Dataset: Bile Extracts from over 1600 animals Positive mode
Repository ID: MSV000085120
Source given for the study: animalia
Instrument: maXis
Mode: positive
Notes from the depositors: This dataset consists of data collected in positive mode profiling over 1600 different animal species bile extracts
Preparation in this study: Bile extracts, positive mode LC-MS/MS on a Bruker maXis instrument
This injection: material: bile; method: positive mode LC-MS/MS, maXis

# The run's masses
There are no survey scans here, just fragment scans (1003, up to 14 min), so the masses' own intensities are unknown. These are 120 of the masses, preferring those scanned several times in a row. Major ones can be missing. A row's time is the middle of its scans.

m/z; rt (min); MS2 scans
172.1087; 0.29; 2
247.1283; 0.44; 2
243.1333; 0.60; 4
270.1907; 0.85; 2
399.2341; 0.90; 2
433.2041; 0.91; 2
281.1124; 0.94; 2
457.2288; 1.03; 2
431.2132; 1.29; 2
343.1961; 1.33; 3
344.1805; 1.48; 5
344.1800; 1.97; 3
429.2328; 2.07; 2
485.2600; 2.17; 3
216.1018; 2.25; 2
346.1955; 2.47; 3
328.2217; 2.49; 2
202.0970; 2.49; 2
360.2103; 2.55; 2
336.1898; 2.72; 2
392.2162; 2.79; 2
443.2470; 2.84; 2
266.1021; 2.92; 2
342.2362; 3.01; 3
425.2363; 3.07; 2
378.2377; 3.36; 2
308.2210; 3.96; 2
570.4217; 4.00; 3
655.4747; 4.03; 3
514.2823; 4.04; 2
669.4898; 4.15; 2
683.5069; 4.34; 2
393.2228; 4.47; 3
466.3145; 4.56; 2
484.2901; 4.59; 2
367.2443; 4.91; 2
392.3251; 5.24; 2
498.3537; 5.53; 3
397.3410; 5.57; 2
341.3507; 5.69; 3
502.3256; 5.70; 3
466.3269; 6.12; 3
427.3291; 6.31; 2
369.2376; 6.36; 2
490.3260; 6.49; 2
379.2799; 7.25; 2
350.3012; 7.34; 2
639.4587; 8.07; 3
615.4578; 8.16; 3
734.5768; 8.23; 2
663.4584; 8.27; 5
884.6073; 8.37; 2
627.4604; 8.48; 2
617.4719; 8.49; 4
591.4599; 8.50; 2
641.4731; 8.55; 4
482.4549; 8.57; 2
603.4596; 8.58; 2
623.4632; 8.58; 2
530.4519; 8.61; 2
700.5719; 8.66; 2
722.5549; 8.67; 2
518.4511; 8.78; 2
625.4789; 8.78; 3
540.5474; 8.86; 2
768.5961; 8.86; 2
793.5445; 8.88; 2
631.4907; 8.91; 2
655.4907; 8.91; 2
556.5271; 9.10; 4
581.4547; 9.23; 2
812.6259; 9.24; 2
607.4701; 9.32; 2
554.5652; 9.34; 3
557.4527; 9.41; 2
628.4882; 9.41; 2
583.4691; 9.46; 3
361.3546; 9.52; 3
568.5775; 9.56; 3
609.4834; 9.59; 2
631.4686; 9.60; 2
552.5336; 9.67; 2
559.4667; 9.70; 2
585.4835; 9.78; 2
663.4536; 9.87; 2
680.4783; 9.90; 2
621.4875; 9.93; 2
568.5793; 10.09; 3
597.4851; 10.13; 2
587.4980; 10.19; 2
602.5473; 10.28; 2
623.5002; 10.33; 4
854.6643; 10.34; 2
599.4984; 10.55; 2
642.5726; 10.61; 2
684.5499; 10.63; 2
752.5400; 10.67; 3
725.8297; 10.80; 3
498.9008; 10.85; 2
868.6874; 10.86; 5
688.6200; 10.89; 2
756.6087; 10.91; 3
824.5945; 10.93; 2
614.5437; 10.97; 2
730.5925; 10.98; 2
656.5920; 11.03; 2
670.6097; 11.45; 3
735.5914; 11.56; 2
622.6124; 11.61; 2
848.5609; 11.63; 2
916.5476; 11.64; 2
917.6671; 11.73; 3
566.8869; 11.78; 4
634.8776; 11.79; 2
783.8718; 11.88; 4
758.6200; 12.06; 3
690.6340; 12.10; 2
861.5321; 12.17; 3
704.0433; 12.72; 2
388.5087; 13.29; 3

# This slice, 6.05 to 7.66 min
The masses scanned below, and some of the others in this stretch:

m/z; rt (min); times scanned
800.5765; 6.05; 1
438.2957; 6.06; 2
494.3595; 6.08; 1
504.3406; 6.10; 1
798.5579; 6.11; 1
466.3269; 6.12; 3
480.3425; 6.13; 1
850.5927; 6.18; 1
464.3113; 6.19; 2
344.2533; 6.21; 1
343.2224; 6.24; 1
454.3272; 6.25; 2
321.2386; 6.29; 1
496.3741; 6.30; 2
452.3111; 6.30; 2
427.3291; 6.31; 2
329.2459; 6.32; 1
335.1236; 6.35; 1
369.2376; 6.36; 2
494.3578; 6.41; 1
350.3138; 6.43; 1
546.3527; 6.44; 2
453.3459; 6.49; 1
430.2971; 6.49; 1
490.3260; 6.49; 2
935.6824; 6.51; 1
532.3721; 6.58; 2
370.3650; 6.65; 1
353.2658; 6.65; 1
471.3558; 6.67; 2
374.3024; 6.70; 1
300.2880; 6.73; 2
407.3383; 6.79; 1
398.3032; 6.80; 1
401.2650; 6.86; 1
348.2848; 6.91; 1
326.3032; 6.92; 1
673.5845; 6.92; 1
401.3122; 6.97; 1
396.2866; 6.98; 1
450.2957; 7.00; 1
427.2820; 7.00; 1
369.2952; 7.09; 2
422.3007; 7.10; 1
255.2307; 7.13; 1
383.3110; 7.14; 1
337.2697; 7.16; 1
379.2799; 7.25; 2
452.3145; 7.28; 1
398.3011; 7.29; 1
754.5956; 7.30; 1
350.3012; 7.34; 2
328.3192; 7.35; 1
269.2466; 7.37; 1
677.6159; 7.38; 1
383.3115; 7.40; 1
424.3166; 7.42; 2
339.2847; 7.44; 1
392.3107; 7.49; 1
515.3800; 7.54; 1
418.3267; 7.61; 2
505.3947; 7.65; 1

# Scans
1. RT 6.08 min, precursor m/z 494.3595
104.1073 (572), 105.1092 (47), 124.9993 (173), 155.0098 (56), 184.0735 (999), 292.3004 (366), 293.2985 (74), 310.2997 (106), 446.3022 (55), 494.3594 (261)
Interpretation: Ion C25H53NO6P+, likely [M+H]+ of C25H52NO6P; structure open.
Fragment ions:
  494.3594: C25H53NO6P+ (precursor)
  446.3022: C23H45NO5P+
  292.3004: C20H38N+
  155.0098: C3H8O5P+
  124.9993: C2H6O4P+
  104.1073: C5H14NO+

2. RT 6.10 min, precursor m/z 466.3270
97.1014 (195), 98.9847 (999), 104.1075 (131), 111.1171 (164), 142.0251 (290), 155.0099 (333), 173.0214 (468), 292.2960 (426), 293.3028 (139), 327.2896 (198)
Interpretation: A weak lead: LPE O-18:1, C23H48NO6P, [M+H]+.
Fragment ions:
  327.2896: C20H39O3+
  155.0099: C3H8O5P+
  142.0251: C2H9NO4P+
  111.1171: C8H15+
  104.1075: C5H14NO+
  98.9847: H4O4P+
  97.1014: C7H13+

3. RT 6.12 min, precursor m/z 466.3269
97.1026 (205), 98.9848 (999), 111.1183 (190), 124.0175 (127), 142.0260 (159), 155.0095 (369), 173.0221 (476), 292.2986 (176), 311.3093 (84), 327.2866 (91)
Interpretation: A weak lead: LPE O-18:1, C23H48NO6P, [M+H]+.
Fragment ions:
  327.2866: C20H39O3+
  292.2986: C20H38N+
  155.0095: C3H8O5P+
  142.0260: C2H9NO4P+
  98.9848: H4O4P+

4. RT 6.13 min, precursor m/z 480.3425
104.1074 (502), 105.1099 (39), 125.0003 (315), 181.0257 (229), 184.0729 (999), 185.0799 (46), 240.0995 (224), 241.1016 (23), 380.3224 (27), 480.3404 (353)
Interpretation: Composition C24H51NO6P+; not identified further.
Fragment ions:
  480.3404: C24H51NO6P+ (precursor)
  184.0729: C5H15NO4P+
  181.0257: C5H10O5P+
  125.0003: C2H6O4P+
  104.1074: C5H14NO+

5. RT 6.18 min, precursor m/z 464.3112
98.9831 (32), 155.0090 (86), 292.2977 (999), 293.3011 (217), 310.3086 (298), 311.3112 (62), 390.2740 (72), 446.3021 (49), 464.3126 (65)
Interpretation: Ion C23H47NO6P+, likely [M+H]+ of C23H46NO6P; structure open.
Fragment ions:
  464.3126: C23H47NO6P+ (precursor)
  446.3021: C23H45NO5P+
  390.2740: C20H41NO4P+
  310.3086: C20H40NO+
  292.2977: C20H38N+
  155.0090: C3H8O5P+
Structure candidates for C23H46NO6P [M+H]+, most likely first:
  CCCCCC=CCC=CCCCCCCCCNCCOP(=O)(O)OCC(O)CO (in silico), p=0.14
  not listed, p=0.86

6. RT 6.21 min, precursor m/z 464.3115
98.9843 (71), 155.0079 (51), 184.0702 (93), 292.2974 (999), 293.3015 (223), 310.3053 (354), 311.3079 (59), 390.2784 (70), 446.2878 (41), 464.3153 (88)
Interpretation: Best ion formula, uncertain: C23H47NO6P+. This scan alone may not settle the call.
Fragment ions:
  464.3153: C23H47NO6P+ (precursor)
  390.2784: C20H41NO4P+
  292.2974: C20H38N+
  98.9843: H4O4P+

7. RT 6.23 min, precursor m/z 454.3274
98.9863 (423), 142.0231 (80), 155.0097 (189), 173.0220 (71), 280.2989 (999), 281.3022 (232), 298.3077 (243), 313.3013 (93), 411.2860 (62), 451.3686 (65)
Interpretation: Best ion formula, uncertain: C22H49NO6P+.
Fragment ions:
  411.2860: C20H44O6P+
  298.3077: C19H40NO+
  280.2989: C19H38N+
  155.0097: C3H8O5P+

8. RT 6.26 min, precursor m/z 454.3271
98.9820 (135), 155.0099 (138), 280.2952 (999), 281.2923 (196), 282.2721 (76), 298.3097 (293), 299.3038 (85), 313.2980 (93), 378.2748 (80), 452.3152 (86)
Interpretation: Best ion formula, uncertain: C22H49NO6P+.

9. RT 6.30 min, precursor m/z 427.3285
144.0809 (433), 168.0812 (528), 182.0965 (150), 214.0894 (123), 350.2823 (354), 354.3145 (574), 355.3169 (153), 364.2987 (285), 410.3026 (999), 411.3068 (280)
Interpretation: Ion C27H43N2O2+, likely [M+H]+ of C27H42N2O2; structure open.
Fragment ions:
  410.3026: C27H40NO2+
  364.2987: C26H38N+
  354.3145: C25H40N+
  350.2823: C25H36N+
  182.0965: C13H12N+
  168.0812: C12H10N+
  144.0809: C10H10N+
Structure candidates for C27H42N2O2 [M+H]+, most likely first:
  CCCCCCCCCCCCCCCC1NC(C(=O)O)Cc2c1[nH]c1ccccc21 (in silico), p=0.21
  not listed, p=0.79

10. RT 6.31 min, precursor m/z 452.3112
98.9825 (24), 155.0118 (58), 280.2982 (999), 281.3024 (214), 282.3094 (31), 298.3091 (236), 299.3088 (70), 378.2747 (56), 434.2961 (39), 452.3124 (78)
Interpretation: A weak lead: LPE O-17:1, C22H46NO6P, [M+H]+.
Fragment ions:
  452.3124: C22H47NO6P+ (precursor)
  378.2747: C19H41NO4P+
  298.3091: C19H40NO+
  280.2982: C19H38N+

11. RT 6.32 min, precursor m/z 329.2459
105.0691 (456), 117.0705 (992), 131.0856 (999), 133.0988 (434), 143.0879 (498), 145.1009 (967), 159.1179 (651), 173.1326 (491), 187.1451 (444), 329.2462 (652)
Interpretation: Composition C22H33O2+; not identified further.
Fragment ions:
  329.2462: C22H33O2+ (precursor)
  173.1326: C13H17+
  159.1179: C12H15+
  145.1009: C11H13+
  131.0856: C10H11+
  117.0705: C9H9+
  105.0691: C8H9+

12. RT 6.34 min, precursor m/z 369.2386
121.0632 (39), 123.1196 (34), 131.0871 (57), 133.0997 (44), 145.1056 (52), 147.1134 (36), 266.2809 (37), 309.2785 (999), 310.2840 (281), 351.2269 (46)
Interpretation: Best ion formula, uncertain: C19H33N2O5+. This spectrum alone may not be enough to confirm it. Much of the strong signal is not assigned to this ion.

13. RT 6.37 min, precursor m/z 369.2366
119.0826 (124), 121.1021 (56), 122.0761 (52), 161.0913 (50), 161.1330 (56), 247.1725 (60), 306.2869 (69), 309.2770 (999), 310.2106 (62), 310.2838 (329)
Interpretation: Small ions: 161.1330 C12H17+, 121.1021 C9H13+.

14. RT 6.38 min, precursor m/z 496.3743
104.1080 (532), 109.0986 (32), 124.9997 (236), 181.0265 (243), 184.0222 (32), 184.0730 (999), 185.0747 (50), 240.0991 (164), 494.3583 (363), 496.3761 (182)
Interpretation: Probably LPC O-17:0, C25H54NO6P, as [M+H]+.
Fragment ions:
  496.3761: C25H55NO6P+ (precursor)
  184.0730: C5H15NO4P+
  124.9997: C2H6O4P+
  104.1080: C5H14NO+

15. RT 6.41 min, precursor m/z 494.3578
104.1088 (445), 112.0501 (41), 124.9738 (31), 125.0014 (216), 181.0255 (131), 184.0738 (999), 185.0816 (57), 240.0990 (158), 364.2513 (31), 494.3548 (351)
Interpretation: Ion C25H53NO6P+, likely [M+H]+ of C25H52NO6P; structure open.
Fragment ions:
  494.3548: C25H53NO6P+ (precursor)
  181.0255: C5H10O5P+

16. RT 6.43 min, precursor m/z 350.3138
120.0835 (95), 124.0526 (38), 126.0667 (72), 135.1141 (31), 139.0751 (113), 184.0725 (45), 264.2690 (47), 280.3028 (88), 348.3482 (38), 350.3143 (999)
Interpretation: Not annotated.

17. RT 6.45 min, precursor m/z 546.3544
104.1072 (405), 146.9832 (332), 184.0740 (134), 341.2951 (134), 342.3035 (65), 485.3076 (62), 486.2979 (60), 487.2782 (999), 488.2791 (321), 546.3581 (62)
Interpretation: Probably LPC 18:0, C26H54NO7P, as [M+Na]+.
Fragment ions:
  546.3581: C26H54NNaO7P+ (precursor)
  487.2782: C23H45NaO7P+
  486.2979: C23H46NNaO6P+
  146.9832: C4H4O4P+
  104.1072: C5H14NO+

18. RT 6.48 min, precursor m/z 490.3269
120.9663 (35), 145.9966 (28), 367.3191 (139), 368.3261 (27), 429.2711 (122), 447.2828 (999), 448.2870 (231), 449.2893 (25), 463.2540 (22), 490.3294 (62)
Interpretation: Probably LPE O-18:0, C23H50NO6P, as [M+Na]+.
Fragment ions:
  490.3294: C23H50NNaO6P+ (precursor)
  447.2828: C21H45NaO6P+
  429.2711: C21H43NaO5P+
  367.3191: C21H44NaO3+

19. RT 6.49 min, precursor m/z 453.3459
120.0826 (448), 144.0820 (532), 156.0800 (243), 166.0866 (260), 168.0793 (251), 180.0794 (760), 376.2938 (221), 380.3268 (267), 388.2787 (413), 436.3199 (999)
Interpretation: Neutral losses: NH3 to 436.3199. Tentative formulas, best first: C24H45N4O4+ 0.21.

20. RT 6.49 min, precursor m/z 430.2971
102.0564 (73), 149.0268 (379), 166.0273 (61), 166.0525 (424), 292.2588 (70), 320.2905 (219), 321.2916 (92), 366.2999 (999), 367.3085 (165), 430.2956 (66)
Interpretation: Ion C23H44NO4S+, likely [M+H]+ of C23H43NO4S; structure open.
Fragment ions:
  430.2956: C23H44NO4S+ (precursor)
  366.2999: C22H40NO3+
  166.0525: C5H12NO3S+
  149.0268: C5H9O3S+

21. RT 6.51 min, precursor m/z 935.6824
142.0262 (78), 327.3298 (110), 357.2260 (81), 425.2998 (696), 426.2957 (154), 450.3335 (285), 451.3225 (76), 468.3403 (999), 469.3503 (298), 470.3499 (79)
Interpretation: Comes out with scan 18, and the two masses fit one molecule, C23H50NO6P, as [M+Na]+ there and [2M+H]+ here. The ion is then C46H101N2O12P2+.
Fragment ions:
  142.0262: C2H9NO4P+

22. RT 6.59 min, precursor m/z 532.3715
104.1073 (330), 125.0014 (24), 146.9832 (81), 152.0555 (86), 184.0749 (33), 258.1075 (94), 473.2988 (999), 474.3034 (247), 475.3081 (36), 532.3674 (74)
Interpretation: C26H56NO6P, seen as [M+Na]+: LPC O-18:0. The spectrum gives chain length, not branching or attachment site.
Fragment ions:
  532.3674: C26H56NNaO6P+ (precursor)
  473.2988: C23H47NaO6P+
  146.9832: C4H4O4P+
  104.1073: C5H14NO+

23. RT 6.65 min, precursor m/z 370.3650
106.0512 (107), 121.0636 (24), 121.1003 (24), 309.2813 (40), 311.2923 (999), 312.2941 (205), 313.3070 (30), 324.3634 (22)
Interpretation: Tentatively Choline stearate, CCCCCCCCCCCCCCCCCC(=O)OCC[N+](C)(C)C or a related isomer (C23H48NO2, [M]+). This scan alone may not settle the call.
Fragment ions:
  311.2923: C20H39O2+

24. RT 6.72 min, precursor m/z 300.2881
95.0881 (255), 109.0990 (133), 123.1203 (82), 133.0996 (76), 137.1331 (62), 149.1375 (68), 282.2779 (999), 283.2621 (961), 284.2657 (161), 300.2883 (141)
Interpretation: Tentatively Palmitoylethanolamide, CCCCCCCCCCCCCCCC(=O)NCCO or a related isomer (C18H37NO2, [M+H]+). This scan alone may not settle the call.
Fragment ions:
  300.2883: C18H38NO2+ (precursor)
  283.2621: C18H35O2+
  282.2779: C18H36NO+
  137.1331: C10H17+
  133.0996: C10H13+

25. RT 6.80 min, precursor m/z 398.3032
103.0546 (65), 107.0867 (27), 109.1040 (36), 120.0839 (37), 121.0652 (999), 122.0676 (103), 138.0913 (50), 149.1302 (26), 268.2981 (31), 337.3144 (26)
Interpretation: Composition C26H40NO2+; not identified further.
Fragment ions:
  138.0913: C8H12NO+
  121.0652: C8H9O+
  103.0546: C8H7+

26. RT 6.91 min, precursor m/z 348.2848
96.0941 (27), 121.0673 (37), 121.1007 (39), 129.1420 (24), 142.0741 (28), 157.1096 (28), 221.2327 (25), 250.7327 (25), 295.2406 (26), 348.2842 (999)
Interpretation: Composition C20H39NNaO2+; not identified further. Another ion of the same compound would help confirm this.

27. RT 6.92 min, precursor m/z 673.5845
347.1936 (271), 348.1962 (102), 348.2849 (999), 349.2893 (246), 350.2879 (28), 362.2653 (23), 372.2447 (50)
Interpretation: Composition C40H78N2NaO4+; not identified further.
Fragment ions:
  348.2849: C20H39NNaO2+

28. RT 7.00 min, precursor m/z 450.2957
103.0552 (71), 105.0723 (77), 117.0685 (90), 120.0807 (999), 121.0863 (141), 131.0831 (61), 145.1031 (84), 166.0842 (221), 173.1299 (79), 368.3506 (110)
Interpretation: A weak lead: FA 20:5 amide of phenylalanine, C29H39NO3, [M+H]+. This scan alone may not settle the call.
Fragment ions:
  120.0807: C8H10N+
  117.0685: C9H9+
  103.0552: C8H7+

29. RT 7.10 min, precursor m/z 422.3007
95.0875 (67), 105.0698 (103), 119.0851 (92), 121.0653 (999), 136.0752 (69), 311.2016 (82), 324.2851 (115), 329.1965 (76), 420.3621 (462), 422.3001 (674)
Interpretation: Small ions: 105.0698 C8H9+.

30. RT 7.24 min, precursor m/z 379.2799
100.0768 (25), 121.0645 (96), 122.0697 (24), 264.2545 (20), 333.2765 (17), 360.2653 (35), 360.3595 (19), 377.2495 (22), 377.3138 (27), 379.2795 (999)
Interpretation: Composition C21H40NaO4+; not identified further. Another ion of the same compound would help confirm this.

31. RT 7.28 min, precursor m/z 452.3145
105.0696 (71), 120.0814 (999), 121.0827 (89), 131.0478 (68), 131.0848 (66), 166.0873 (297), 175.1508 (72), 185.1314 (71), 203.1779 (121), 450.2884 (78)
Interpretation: [M+H]+ of C29H41NO3. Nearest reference: FA 20:4 amide of phenylalanine; the fit is partial. Double-bond position and branching are not determined.
Fragment ions:
  203.1779: C15H23+
  185.1314: C14H17+
  166.0873: C9H12NO2+
  131.0848: C10H11+
  131.0478: C9H7O+
  120.0814: C8H10N+
  105.0696: C8H9+

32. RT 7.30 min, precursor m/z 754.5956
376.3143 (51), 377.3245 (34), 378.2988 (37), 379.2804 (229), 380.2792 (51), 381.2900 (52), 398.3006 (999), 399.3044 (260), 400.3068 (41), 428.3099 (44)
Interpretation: Tentative formulas, best first: C40H85NO9P+ 0.20; C47H80NO6+ 0.20.

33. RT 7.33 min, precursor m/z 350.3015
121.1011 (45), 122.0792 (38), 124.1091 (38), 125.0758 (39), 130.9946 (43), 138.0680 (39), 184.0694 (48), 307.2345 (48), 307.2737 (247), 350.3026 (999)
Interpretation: Best ion formula, uncertain: C20H41NNaO2+. Another ion of the same compound would help confirm this.

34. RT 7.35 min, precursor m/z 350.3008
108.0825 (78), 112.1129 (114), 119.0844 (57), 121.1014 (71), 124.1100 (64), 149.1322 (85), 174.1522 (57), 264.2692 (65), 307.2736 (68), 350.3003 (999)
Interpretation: Best ion formula, uncertain: C20H41NNaO2+. Another ion of the same compound would help confirm this.

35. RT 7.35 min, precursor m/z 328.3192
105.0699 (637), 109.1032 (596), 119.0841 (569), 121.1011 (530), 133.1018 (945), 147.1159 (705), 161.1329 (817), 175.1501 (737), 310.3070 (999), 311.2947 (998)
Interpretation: Best ion formula, uncertain: C20H42NO2+.

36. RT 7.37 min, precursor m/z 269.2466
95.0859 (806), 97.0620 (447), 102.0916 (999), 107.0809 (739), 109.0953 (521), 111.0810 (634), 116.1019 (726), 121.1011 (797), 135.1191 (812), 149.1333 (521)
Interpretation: Best ion formula, uncertain: C17H33O2+. Much of the strong signal is not assigned to this ion.

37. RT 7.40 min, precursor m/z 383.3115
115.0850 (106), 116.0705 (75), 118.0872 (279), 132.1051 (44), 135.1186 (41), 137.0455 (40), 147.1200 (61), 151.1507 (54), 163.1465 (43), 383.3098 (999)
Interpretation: Small ions: 118.0872 C5H12NO2+, 116.0705 C5H10NO2+, 115.0850 C5H11N2O+.

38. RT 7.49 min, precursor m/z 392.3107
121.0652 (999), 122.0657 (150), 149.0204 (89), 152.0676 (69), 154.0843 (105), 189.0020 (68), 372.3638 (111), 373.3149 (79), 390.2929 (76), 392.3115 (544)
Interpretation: Best ion formula, uncertain: C22H43NNaO3+. Another ion of the same compound would help confirm this.
Fragment ions:
  392.3115: C22H43NNaO3+ (precursor)
  154.0843: C6H13NNaO2+
  152.0676: C6H11NNaO2+
  121.0652: C8H9O+

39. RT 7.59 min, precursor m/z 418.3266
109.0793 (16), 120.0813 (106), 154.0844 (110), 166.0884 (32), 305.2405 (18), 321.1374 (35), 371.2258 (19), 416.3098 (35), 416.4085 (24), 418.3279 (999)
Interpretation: Best ion formula, uncertain: C24H45NNaO3+. Another ion of the same compound would help confirm this.

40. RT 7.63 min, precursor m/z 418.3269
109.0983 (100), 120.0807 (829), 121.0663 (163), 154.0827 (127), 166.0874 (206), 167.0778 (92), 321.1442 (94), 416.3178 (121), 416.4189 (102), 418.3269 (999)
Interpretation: Best ion formula, uncertain: C26H44NO3+.
Fragment ions:
  418.3269: C26H44NO3+ (precursor)
  166.0874: C9H12NO2+
  120.0807: C8H10N+

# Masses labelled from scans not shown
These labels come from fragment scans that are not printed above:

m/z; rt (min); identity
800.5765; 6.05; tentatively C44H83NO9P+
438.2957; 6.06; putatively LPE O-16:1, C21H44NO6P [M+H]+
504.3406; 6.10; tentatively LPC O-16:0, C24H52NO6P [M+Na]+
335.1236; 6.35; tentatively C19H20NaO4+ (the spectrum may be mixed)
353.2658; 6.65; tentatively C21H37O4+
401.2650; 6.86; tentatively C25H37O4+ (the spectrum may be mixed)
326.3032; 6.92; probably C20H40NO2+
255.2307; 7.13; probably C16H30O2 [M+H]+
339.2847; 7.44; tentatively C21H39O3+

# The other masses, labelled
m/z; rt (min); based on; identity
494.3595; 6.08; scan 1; probably C25H52NO6P [M+H]+
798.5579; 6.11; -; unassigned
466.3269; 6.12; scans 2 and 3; tentatively LPE O-18:1, C23H48NO6P [M+H]+
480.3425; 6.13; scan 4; C24H51NO6P+
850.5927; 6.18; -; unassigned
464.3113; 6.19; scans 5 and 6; probably C23H46NO6P [M+H]+
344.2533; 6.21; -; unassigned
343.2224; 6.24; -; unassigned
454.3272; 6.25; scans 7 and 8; tentatively C22H49NO6P+
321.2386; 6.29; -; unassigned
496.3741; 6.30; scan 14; likely LPC O-17:0, C25H54NO6P [M+H]+
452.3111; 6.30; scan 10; tentatively LPE O-17:1, C22H46NO6P [M+H]+
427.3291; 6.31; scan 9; probably C27H42N2O2 [M+H]+
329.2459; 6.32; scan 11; C22H33O2+
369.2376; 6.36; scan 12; tentatively C19H33N2O5+ (the spectrum may be mixed)
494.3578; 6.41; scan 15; probably C25H52NO6P [M+H]+
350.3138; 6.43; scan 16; unassigned
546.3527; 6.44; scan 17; likely LPC 18:0, C26H54NO7P [M+Na]+
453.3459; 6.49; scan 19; unassigned
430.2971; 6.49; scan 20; probably C23H43NO4S [M+H]+
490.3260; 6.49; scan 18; likely LPE O-18:0, C23H50NO6P [M+Na]+
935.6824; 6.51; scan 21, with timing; probably [2M+H]+ of the molecule that gives 490.3260 (likely LPE O-18:0)
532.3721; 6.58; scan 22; putatively LPC O-18:0, C26H56NO6P [M+Na]+
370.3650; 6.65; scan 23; tentatively Choline stearate or an isomer, C23H48NO2 [M]+
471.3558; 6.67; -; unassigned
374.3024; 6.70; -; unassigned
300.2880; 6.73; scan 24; tentatively Palmitoylethanolamide or an isomer, C18H37NO2 [M+H]+
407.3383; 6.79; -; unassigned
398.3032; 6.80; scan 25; C26H40NO2+
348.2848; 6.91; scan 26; probably C20H39NNaO2+
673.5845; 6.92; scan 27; C40H78N2NaO4+
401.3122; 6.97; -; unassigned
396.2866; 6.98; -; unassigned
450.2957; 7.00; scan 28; tentatively FA 20:5 amide of phenylalanine, C29H39NO3 [M+H]+
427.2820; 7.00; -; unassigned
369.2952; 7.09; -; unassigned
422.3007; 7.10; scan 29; unassigned
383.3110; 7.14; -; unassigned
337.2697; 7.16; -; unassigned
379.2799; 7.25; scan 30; probably C21H40NaO4+
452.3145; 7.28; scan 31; tentatively FA 20:4 amide of phenylalanine or an isomer, C29H41NO3 [M+H]+
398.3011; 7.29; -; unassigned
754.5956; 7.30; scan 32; unassigned
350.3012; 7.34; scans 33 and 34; tentatively C20H41NNaO2+
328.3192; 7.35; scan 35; tentatively C20H42NO2+
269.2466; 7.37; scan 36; tentatively C17H33O2+ (the spectrum may be mixed)
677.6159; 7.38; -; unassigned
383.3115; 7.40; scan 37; unassigned
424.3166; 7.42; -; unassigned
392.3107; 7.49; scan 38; tentatively C22H43NNaO3+
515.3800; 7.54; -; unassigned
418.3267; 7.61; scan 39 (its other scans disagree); tentatively C24H45NNaO3+
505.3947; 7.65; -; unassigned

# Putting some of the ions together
- At 6.49 min, 2 masses probably come from one molecule, likely LPE O-18:0 (C23H50NO6P): 490.3260 [M+Na]+ and 935.6824 [2M+H]+.